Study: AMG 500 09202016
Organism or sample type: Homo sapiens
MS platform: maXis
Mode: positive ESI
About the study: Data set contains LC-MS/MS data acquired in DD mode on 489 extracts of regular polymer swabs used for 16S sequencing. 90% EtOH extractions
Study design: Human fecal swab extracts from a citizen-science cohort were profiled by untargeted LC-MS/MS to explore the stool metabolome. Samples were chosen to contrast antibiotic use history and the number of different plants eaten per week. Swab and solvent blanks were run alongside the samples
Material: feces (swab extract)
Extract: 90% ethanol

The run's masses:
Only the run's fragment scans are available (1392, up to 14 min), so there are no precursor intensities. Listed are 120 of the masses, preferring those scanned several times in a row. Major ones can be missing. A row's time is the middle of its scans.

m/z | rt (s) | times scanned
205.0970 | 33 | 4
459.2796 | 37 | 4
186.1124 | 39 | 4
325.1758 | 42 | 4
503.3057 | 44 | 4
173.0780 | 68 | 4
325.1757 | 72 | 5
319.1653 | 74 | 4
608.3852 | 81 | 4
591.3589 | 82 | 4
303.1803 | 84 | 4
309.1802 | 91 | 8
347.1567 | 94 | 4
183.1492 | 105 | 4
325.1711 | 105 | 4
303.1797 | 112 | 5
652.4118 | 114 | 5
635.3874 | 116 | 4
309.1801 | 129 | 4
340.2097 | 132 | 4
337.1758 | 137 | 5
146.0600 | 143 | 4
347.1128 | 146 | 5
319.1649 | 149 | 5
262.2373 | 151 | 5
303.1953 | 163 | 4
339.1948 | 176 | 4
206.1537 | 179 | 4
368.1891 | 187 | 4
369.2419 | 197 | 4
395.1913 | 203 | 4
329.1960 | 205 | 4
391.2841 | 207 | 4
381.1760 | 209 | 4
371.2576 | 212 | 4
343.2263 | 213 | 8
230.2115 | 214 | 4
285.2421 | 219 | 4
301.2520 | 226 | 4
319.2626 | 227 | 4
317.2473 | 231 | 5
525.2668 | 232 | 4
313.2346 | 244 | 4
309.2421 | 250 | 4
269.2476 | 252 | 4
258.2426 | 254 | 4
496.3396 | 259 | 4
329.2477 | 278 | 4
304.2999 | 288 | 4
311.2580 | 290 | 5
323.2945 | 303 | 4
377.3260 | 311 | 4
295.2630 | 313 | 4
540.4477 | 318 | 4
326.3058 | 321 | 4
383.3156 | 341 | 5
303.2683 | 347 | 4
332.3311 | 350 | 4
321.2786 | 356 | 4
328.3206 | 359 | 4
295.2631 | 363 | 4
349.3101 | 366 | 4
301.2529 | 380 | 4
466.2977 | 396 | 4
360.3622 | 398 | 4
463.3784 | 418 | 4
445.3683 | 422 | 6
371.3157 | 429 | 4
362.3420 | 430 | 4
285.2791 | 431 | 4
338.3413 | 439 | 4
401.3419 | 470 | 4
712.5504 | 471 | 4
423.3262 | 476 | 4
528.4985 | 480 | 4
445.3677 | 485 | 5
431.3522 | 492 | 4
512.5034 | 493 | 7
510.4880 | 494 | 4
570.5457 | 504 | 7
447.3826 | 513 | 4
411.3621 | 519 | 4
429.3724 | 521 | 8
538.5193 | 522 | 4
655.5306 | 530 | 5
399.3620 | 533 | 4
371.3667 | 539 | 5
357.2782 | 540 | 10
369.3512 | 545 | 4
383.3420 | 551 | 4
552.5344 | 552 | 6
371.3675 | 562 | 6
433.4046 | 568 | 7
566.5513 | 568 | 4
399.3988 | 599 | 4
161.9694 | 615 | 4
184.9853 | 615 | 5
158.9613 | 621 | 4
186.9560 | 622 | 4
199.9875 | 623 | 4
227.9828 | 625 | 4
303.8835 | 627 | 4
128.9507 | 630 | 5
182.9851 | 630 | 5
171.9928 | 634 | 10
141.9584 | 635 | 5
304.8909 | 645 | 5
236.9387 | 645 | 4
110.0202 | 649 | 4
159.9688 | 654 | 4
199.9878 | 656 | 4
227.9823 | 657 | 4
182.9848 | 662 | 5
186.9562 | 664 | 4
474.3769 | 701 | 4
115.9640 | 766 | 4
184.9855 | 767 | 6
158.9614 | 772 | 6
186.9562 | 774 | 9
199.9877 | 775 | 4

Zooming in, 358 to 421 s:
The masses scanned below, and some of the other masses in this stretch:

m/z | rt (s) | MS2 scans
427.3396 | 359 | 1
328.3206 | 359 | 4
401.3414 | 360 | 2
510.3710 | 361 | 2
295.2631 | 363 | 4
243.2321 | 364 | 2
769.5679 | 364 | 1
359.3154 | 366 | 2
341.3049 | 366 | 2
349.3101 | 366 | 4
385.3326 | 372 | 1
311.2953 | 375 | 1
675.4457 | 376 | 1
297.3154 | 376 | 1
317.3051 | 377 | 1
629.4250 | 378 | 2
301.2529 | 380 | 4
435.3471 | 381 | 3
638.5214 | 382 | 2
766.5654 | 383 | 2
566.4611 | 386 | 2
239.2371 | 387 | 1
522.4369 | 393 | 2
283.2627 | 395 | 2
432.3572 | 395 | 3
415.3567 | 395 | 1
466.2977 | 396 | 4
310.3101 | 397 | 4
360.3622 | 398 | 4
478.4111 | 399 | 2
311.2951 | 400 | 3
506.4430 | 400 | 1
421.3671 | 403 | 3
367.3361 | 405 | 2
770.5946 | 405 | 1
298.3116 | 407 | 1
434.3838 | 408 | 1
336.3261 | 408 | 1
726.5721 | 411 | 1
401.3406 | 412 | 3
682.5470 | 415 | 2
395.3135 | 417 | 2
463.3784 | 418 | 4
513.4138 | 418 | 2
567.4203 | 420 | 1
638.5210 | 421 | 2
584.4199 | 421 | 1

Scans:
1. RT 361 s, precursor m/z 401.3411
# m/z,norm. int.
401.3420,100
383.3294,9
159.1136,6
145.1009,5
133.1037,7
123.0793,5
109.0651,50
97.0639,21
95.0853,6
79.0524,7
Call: The ion is C27H45O2+. Estimated probability 0.98.
Fragment ions: 95.0853: C7H11+; 97.0639: C6H9O+; 109.0651: C7H9O+; 123.0793: C8H11O+; 145.1009: C11H13+; 383.3294: C27H43O+ (H2O lost); 401.3420: C27H45O2+ precursor
Candidates for C27H44O2 [M+H]+, with the chance of each: CCC(CCC(C)(C)O)C1CCC2C3CCC4=CC(=O)CCC4(C)C3CCC12C: 5%; COC(CCCC(C)C)C1CCC2C3CCC4=CC(=O)CCC4(C)C3CCC12C: 4%; 7-alpha-hydroxy-4-cholesten-3-one, CC(C)CCCC(C)C1CCC2C3C(O)CC4=CC(=O)CCC4(C)C3CCC12C: 4%; CC(C)CCCC(C)C1(O)CCC2C3CCC4=CC(=O)CCC4(C)C3CCC21C: 3%; CC(C)CC(O)CC(C)C1CCC2C3CCC4=CC(=O)CCC4(C)C3CCC12C: 3%; other: 81%

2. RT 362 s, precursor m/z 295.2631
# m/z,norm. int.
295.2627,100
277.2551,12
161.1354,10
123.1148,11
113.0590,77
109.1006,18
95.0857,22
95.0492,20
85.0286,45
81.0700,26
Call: The ion is C19H35O2+. Estimated probability 0.99.
Fragment ions: 81.0700: C6H9+; 85.0286: C4H5O2+; 95.0492: C6H7O+; 95.0857: C7H11+; 109.1006: C8H13+; 113.0590: C6H9O2+; 295.2627: C19H35O2+ precursor

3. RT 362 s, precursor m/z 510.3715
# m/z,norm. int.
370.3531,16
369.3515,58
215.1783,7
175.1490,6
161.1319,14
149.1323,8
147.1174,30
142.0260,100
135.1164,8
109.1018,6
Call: Level 2: C29H52NO4P | [M+H]+ | CC(C)CCCC(C)C1CCC2C3CC=C4CC(OP(=O)(O)OCCN)CCC4(C)C3CCC12C No standard was run, so an isomer is possible.
Fragment ions: 109.1018: C8H13+; 135.1164: C10H15+; 142.0260: C2H9NO4P+; 147.1174: C11H15+; 149.1323: C11H17+; 161.1319: C12H17+; 215.1783: C16H23+; 369.3515: C27H45+ (*C1CCC2(C)C(=CCC3C2CCC2(C)C(C(C)CCCC(C)C)CCC32)C1)

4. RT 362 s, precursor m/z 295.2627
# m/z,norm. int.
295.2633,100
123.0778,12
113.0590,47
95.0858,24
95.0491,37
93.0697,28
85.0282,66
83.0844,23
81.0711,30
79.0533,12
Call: The ion is C19H35O2+. Estimated probability 1.00.
Fragment ions: 79.0533: C6H7+; 83.0844: C6H11+; 85.0282: C4H5O2+; 93.0697: C7H9+; 95.0491: C6H7O+; 95.0858: C7H11+; 113.0590: C6H9O2+; 295.2633: C19H35O2+ precursor

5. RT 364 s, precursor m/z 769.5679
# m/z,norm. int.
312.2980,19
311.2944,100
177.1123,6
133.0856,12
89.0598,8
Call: [M+H]+ of C40H80O13; a weak lead is CCCCCCCCCCCCCCCCCC(=O)OCCOCCOCCOCCOCCOCCOCCOCCOCCOCCOCCO or something close to it. Estimated probability 0.67.
Fragment ions: 89.0598: C4H9O2+; 133.0856: C6H13O3+; 177.1123: C8H17O4+; 311.2944: C20H39O2+

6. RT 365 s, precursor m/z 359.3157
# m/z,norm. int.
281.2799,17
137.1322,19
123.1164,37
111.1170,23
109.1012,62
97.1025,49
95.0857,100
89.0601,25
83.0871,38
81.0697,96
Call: C21H43O4+; most likely C21H42O4 as [M+H]+. No structure assigned. Estimated probability 0.98.
Fragment ions: 81.0697: C6H9+; 95.0857: C7H11+; 109.1012: C8H13+; 111.1170: C8H15+; 123.1164: C9H15+; 137.1322: C10H17+
Candidates for C21H42O4 [M+H]+, with the chance of each: CCCCCCCCCCCCCCCC(O)CC(O)COC(C)=O (in silico): 15%; other: 85%

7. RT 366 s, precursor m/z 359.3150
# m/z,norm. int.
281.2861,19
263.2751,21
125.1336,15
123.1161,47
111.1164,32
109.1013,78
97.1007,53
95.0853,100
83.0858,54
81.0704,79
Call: C21H43O4+; most likely C21H42O4 as [M+H]+. No structure assigned. Estimated probability 0.98.
Fragment ions: 81.0704: C6H9+; 83.0858: C6H11+; 95.0853: C7H11+; 97.1007: C7H13+; 109.1013: C8H13+; 111.1164: C8H15+; 123.1161: C9H15+
Candidates for C21H42O4 [M+H]+, with the chance of each: CCCCCCCCCCCCCCCC(O)CC(O)COC(C)=O (in silico): 15%; other: 85%

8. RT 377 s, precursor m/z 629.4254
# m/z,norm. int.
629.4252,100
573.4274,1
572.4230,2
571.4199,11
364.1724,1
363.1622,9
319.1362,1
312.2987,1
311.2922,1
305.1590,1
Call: C32H62NaO10+; most likely C32H62O10 as [M+Na]+. No structure assigned. Estimated probability 0.94.
Fragment ions: 305.1590: C14H25O7+; 319.1362: C12H24NaO8+; 363.1622: C14H28NaO9+; 571.4199: C32H59O8+; 629.4252: C32H62NaO10+ precursor
Candidates for C32H62O10 [M+Na]+, with the chance of each: CCCCCCCCCCCCCCCCCC(=O)OCCOCCOCCOCCOCCOCCOCC(=O)O: 51%; other: 49%

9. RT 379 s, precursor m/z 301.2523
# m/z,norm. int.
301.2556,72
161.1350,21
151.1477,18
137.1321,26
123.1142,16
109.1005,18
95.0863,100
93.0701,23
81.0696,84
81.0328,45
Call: Low-mass fragments fit 151.1477 C11H19+, 137.1321 C10H17+, 109.1005 C8H13+, 93.0701 C7H9+, 81.0696 C6H9+.

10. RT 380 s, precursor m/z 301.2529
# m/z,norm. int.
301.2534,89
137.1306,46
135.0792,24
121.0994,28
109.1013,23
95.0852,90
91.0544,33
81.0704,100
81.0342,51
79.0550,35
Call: The ion is C21H33O+. Estimated probability 0.99.
Fragment ions: 79.0550: C6H7+; 81.0342: C5H5O+; 81.0704: C6H9+; 91.0544: C7H7+; 95.0852: C7H11+; 109.1013: C8H13+; 301.2534: C21H33O+ precursor

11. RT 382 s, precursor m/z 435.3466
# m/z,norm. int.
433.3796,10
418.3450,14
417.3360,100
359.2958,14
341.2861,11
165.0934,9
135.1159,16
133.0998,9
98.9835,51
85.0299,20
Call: The ion is C27H47O4+. Estimated probability 0.98.
Fragment ions: 135.1159: C10H15+; 417.3360: C27H45O3+ (H2O lost); 418.3450: C27H46O3+•

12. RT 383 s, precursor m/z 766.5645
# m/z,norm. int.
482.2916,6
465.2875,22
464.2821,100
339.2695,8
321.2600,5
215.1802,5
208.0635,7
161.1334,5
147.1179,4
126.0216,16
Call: C44H80NO7S+; most likely C44H79NO7S as [M+H]+. No structure assigned. Estimated probability 0.82.
Fragment ions: 126.0216: C2H8NO3S+; 208.0635: C7H14NO4S+; 321.2600: C21H37S+; 464.2821: C26H42NO4S+; 482.2916: C26H44NO5S+

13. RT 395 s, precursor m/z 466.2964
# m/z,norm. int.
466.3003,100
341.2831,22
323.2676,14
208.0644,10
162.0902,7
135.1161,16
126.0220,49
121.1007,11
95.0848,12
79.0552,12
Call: Best ion formula, uncertain: C26H44NO4S+. Estimated probability 0.69.
Fragment ions: 95.0848: C7H11+; 121.1007: C9H13+; 126.0220: C2H8NO3S+; 135.1161: C10H15+; 162.0902: C10H12NO+; 208.0644: C7H14NO4S+; 341.2831: C24H37O+; 466.3003: C26H44NO4S+ precursor

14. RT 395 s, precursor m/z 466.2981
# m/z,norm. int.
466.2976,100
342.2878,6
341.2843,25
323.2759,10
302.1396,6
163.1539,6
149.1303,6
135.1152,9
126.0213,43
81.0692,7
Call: Taurolithocholic acid, CC(CCC(=O)NCCS(=O)(=O)O)C1CCC2C3CCC4CC(O)CCC4(C)C3CCC12C or a close isomer (C26H45NO5S, [M+H-H2O]+). Estimated probability 0.95.
Fragment ions: 81.0692: C6H9+; 126.0213: C2H8NO3S+; 323.2759: C21H39S+; 341.2843: C24H37O+; 466.2976: C26H44NO4S+ precursor
Candidates for C26H45NO5S [M+H-H2O]+, with the chance of each: Taurolithocholic acid, CC(CCC(=O)NCCS(=O)(=O)O)C1CCC2C3CCC4CC(O)CCC4(C)C3CCC12C: 34%; CC(CCC(=O)NCCS(=O)(=O)O)C1CCC2C3CCC4CC(O)CCC4(C)C3CC(C)C12: 5%; other: 61%

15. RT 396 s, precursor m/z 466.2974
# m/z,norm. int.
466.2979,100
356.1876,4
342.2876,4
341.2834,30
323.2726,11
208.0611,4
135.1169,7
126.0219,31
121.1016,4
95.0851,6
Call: C26H45NO5S, seen as [M+H-H2O]+. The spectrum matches Taurolithocholic acid, CC(CCC(O)=NCCS(=O)(=O)O)C1CCC2C3CCC4CC(O)CCC4(C)C3CCC12C (MSI level 2).
Fragment ions: 95.0851: C7H11+; 121.1016: C9H13+; 126.0219: C2H8NO3S+; 135.1169: C10H15+; 208.0611: C10H10NO4+; 323.2726: C24H35+; 341.2834: C24H37O+; 356.1876: C18H30NO4S+; 466.2979: C26H44NO4S+ precursor

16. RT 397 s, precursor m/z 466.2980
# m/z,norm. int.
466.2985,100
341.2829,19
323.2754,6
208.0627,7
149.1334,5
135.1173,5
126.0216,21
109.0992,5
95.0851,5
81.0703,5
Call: Level 2: Taurolithocholic acid | C26H45NO5S | [M+H-H2O]+ | CC(CCC(O)=NCCS(=O)(=O)O)C1CCC2C3CCC4CC(O)CCC4(C)C3CCC12C A positional isomer or stereoisomer could give the same spectrum.
Fragment ions: 81.0703: C6H9+; 95.0851: C7H11+; 126.0216: C2H8NO3S+; 135.1173: C10H15+; 208.0627: C7H14NO4S+ (*C(C)CCC(O)=NCCS(=O)(=O)O); 323.2754: C21H39S+; 341.2829: C24H37O+; 466.2985: C26H44NO4S+ precursor

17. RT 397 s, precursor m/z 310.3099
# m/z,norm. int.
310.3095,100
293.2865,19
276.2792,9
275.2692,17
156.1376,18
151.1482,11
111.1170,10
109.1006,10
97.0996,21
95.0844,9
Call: The ion is C20H40NO+.

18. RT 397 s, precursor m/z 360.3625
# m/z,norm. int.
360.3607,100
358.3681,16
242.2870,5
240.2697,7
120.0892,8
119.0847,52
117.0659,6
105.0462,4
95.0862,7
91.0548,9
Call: Best ion formula, uncertain: C25H46N+. Estimated probability 0.83.
Fragment ions: 91.0548: C7H7+; 95.0862: C7H11+; 119.0847: C9H11+; 360.3607: C25H46N+ precursor

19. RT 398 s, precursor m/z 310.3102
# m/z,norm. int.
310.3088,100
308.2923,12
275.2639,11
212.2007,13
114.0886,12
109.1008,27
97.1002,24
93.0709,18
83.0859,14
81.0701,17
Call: The ion is C20H40NO+.

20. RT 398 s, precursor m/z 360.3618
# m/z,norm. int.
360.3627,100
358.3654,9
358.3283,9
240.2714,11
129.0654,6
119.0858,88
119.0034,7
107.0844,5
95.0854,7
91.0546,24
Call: Best ion formula, uncertain: C25H46N+. A better scan would help confirm this. Estimated probability 0.81.
Fragment ions: 91.0546: C7H7+; 95.0854: C7H11+; 107.0844: C8H11+; 119.0858: C9H11+; 360.3627: C25H46N+ precursor

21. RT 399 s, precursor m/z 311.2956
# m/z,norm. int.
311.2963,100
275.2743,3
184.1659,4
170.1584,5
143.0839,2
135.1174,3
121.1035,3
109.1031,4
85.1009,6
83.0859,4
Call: Mass differences fit 2 H2O to 275.2743. Low-mass fragments fit 85.1009 C6H13+, 83.0859 C6H11+.

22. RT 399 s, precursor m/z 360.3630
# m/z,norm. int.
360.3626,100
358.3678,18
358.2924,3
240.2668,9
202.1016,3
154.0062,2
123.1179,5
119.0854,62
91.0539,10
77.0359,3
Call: Best ion formula, uncertain: C25H46N+. A better scan would help confirm this. Estimated probability 0.81.
Fragment ions: 91.0539: C7H7+; 119.0854: C9H11+; 360.3626: C25H46N+ precursor

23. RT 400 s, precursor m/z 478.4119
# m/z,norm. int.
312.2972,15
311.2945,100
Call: The ion is C26H56NO6+. Some main peaks are unassigned, so the spectrum may be mixed.

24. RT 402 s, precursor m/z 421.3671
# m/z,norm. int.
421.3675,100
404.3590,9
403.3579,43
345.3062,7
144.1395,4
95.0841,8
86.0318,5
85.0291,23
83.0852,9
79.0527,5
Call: The ion is C27H49O3+. Estimated probability 0.97.
Fragment ions: 83.0852: C6H11+; 85.0291: C4H5O2+; 403.3579: C27H47O2+ (H2O lost)

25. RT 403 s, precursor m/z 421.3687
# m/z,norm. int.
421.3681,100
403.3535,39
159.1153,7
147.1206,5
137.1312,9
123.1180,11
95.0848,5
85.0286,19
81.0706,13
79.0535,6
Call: The ion is C27H49O3+. A better scan would help confirm this.

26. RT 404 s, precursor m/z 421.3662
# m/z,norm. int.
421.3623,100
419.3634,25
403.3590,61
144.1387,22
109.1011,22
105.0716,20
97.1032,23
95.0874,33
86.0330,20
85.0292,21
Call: Low-mass fragments fit 144.1387 C8H18NO+, 109.1011 C8H13+.

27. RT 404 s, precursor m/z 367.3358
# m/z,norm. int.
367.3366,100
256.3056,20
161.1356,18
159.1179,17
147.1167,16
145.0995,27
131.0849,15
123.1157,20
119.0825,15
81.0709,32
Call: Best ion formula, uncertain: C27H43+.

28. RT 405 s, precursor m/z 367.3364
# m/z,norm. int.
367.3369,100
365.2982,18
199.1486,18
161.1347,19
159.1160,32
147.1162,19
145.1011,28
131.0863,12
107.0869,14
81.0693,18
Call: Best ion formula, uncertain: C27H43+.

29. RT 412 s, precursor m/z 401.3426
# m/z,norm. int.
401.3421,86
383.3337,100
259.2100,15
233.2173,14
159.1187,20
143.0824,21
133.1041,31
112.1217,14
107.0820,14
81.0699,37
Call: Best ion formula, uncertain: C27H45O2+. A better scan would help confirm this.

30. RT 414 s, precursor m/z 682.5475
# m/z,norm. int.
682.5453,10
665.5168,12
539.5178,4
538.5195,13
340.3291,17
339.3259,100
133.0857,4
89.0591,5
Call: C36H76NO10+; most likely C36H72O10 as [M+NH4]+. No structure assigned. Estimated probability 0.86.
Fragment ions: 339.3259: C22H43O2+; 538.5195: C34H68NO3+; 665.5168: C36H73O10+ (NH3 lost); 682.5453: C36H76NO10+ precursor
Candidates for C36H72O10 [M+NH4]+, with the chance of each: CCCCCCCCCCCCCCCCCCCC(=O)OCCOCCOCCOCCOCCOCCOCCOCCO (in silico): 18%; CCCCCCCCC=CCCCCCCCCOCCOCCOCCOCCOCCOCCOCCOCCOCCO: 5%; other: 77%

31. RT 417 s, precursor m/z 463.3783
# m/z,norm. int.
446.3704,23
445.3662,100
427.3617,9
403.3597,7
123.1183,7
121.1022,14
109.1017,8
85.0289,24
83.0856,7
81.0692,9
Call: C29H51O4+; most likely C29H50O4 as [M+H]+. No structure assigned. Estimated probability 0.79.
Fragment ions: 81.0692: C6H9+; 83.0856: C6H11+; 85.0289: C4H5O2+; 109.1017: C8H13+; 445.3662: C29H49O3+ (H2O lost)
Candidates for C29H50O4 [M+H]+, with the chance of each: (3beta,22R,23R,24S)-3,22,23-Trihydroxystigmastan-6-one, CCC(C(C)C)C(O)C(O)C(C)C1CCC2C3CC(=O)C4CC(O)CCC4(C)C3CCC12C: 38%; COC1(OC)CCC2(C)C(C1)C(=O)CC1C2CCC2(C)C(C(C)CCCC(C)(C)O)CCC12: 3%; other: 59%

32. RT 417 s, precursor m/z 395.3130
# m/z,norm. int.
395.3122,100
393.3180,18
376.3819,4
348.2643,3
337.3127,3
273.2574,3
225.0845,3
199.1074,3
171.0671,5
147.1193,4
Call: The ion is C22H44NaO4+. This ion alone may not settle the call.

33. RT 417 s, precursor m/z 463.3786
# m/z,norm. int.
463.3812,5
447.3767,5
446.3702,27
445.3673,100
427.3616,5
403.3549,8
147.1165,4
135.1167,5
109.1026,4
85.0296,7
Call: C29H51O4+; most likely C29H50O4 as [M+H]+. No structure assigned. Estimated probability 0.82.
Fragment ions: 135.1167: C10H15+; 403.3549: C27H47O2+ (C2H4O2 lost); 445.3673: C29H49O3+ (H2O lost); 463.3812: C29H51O4+ precursor
Candidates for C29H50O4 [M+H]+, with the chance of each: (3beta,22R,23R,24S)-3,22,23-Trihydroxystigmastan-6-one, CCC(C(C)C)C(O)C(O)C(C)C1CCC2C3CC(=O)C4CC(O)CCC4(C)C3CCC12C: 31%; other: 69%

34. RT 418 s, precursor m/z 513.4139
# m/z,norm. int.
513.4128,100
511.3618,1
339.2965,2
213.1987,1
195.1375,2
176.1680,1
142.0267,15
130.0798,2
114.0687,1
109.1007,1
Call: Low-mass fragments fit 109.1007 C8H13+.

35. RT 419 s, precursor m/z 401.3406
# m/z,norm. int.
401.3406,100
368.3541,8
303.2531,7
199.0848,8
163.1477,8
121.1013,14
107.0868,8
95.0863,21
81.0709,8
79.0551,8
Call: Best ion formula, uncertain: C27H45O2+.

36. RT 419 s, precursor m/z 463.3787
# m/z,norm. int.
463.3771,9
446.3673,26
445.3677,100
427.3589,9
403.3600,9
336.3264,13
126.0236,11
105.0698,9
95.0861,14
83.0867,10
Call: Best ion formula, uncertain: C29H51O4+. Estimated probability 0.77.
Fragment ions: 95.0861: C7H11+; 105.0698: C8H9+; 445.3677: C29H49O3+ (H2O lost); 463.3771: C29H51O4+ precursor

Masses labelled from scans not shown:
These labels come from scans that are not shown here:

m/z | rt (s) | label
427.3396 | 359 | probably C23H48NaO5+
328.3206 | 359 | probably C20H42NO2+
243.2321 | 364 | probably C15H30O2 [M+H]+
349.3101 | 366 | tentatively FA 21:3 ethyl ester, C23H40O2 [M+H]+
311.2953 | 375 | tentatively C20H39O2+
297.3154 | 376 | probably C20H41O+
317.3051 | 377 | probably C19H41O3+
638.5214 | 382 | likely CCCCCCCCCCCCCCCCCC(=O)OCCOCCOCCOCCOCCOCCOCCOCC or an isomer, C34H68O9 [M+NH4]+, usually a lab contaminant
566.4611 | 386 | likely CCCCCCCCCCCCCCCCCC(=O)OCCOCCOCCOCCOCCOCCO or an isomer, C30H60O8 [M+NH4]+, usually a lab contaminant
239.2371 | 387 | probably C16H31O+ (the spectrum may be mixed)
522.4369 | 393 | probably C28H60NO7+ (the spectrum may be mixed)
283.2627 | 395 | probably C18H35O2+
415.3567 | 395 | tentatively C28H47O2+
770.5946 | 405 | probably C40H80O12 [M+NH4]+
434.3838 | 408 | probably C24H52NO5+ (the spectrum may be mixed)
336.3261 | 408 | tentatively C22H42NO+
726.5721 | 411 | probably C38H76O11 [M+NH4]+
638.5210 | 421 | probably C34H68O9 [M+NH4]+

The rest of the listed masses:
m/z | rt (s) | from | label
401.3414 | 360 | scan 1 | C27H45O2+
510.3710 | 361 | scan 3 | putatively CC(C)CCCC(C)C1CCC2C3CC=C4CC(OP(=O)(O)OCCN)CCC4(C)C3CCC12C, C29H52NO4P [M+H]+
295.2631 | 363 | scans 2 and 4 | C19H35O2+
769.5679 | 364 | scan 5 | tentatively CCCCCCCCCCCCCCCCCC(=O)OCCOCCOCCOCCOCCOCCOCCOCCOCCOCCOCCO or an isomer, C40H80O13 [M+H]+, usually a lab contaminant
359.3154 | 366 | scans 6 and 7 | probably C21H42O4 [M+H]+
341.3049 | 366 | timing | probably [M+H-H2O]+ of the molecule that gives 359.3154 (C21H42O4)
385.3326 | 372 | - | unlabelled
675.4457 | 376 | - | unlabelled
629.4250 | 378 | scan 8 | probably C32H62O10 [M+Na]+
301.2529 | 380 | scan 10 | C21H33O+
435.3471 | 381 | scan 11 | C27H47O4+
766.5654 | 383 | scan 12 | probably C44H79NO7S [M+H]+
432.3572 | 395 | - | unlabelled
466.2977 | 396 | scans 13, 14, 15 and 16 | Taurolithocholic acid or an isomer, C26H45NO5S [M+H-H2O]+
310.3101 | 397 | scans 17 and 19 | probably C20H40NO+
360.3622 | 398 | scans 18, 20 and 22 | tentatively C25H46N+
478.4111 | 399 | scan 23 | probably C26H56NO6+ (the spectrum may be mixed)
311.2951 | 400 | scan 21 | unlabelled
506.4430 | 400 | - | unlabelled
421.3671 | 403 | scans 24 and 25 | C27H49O3+
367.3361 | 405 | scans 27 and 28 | tentatively C27H43+
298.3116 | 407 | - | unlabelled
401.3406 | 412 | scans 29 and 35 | tentatively C27H45O2+
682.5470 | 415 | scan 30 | probably C36H72O10 [M+NH4]+
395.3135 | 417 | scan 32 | probably C22H44NaO4+
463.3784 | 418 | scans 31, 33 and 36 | probably C29H50O4 [M+H]+
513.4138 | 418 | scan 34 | unlabelled
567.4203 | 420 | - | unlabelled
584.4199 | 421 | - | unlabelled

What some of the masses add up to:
- At 366 s, 2 masses probably come from one molecule, C21H42O4: 359.3154 [M+H]+ and 341.3049 [M+H-H2O]+.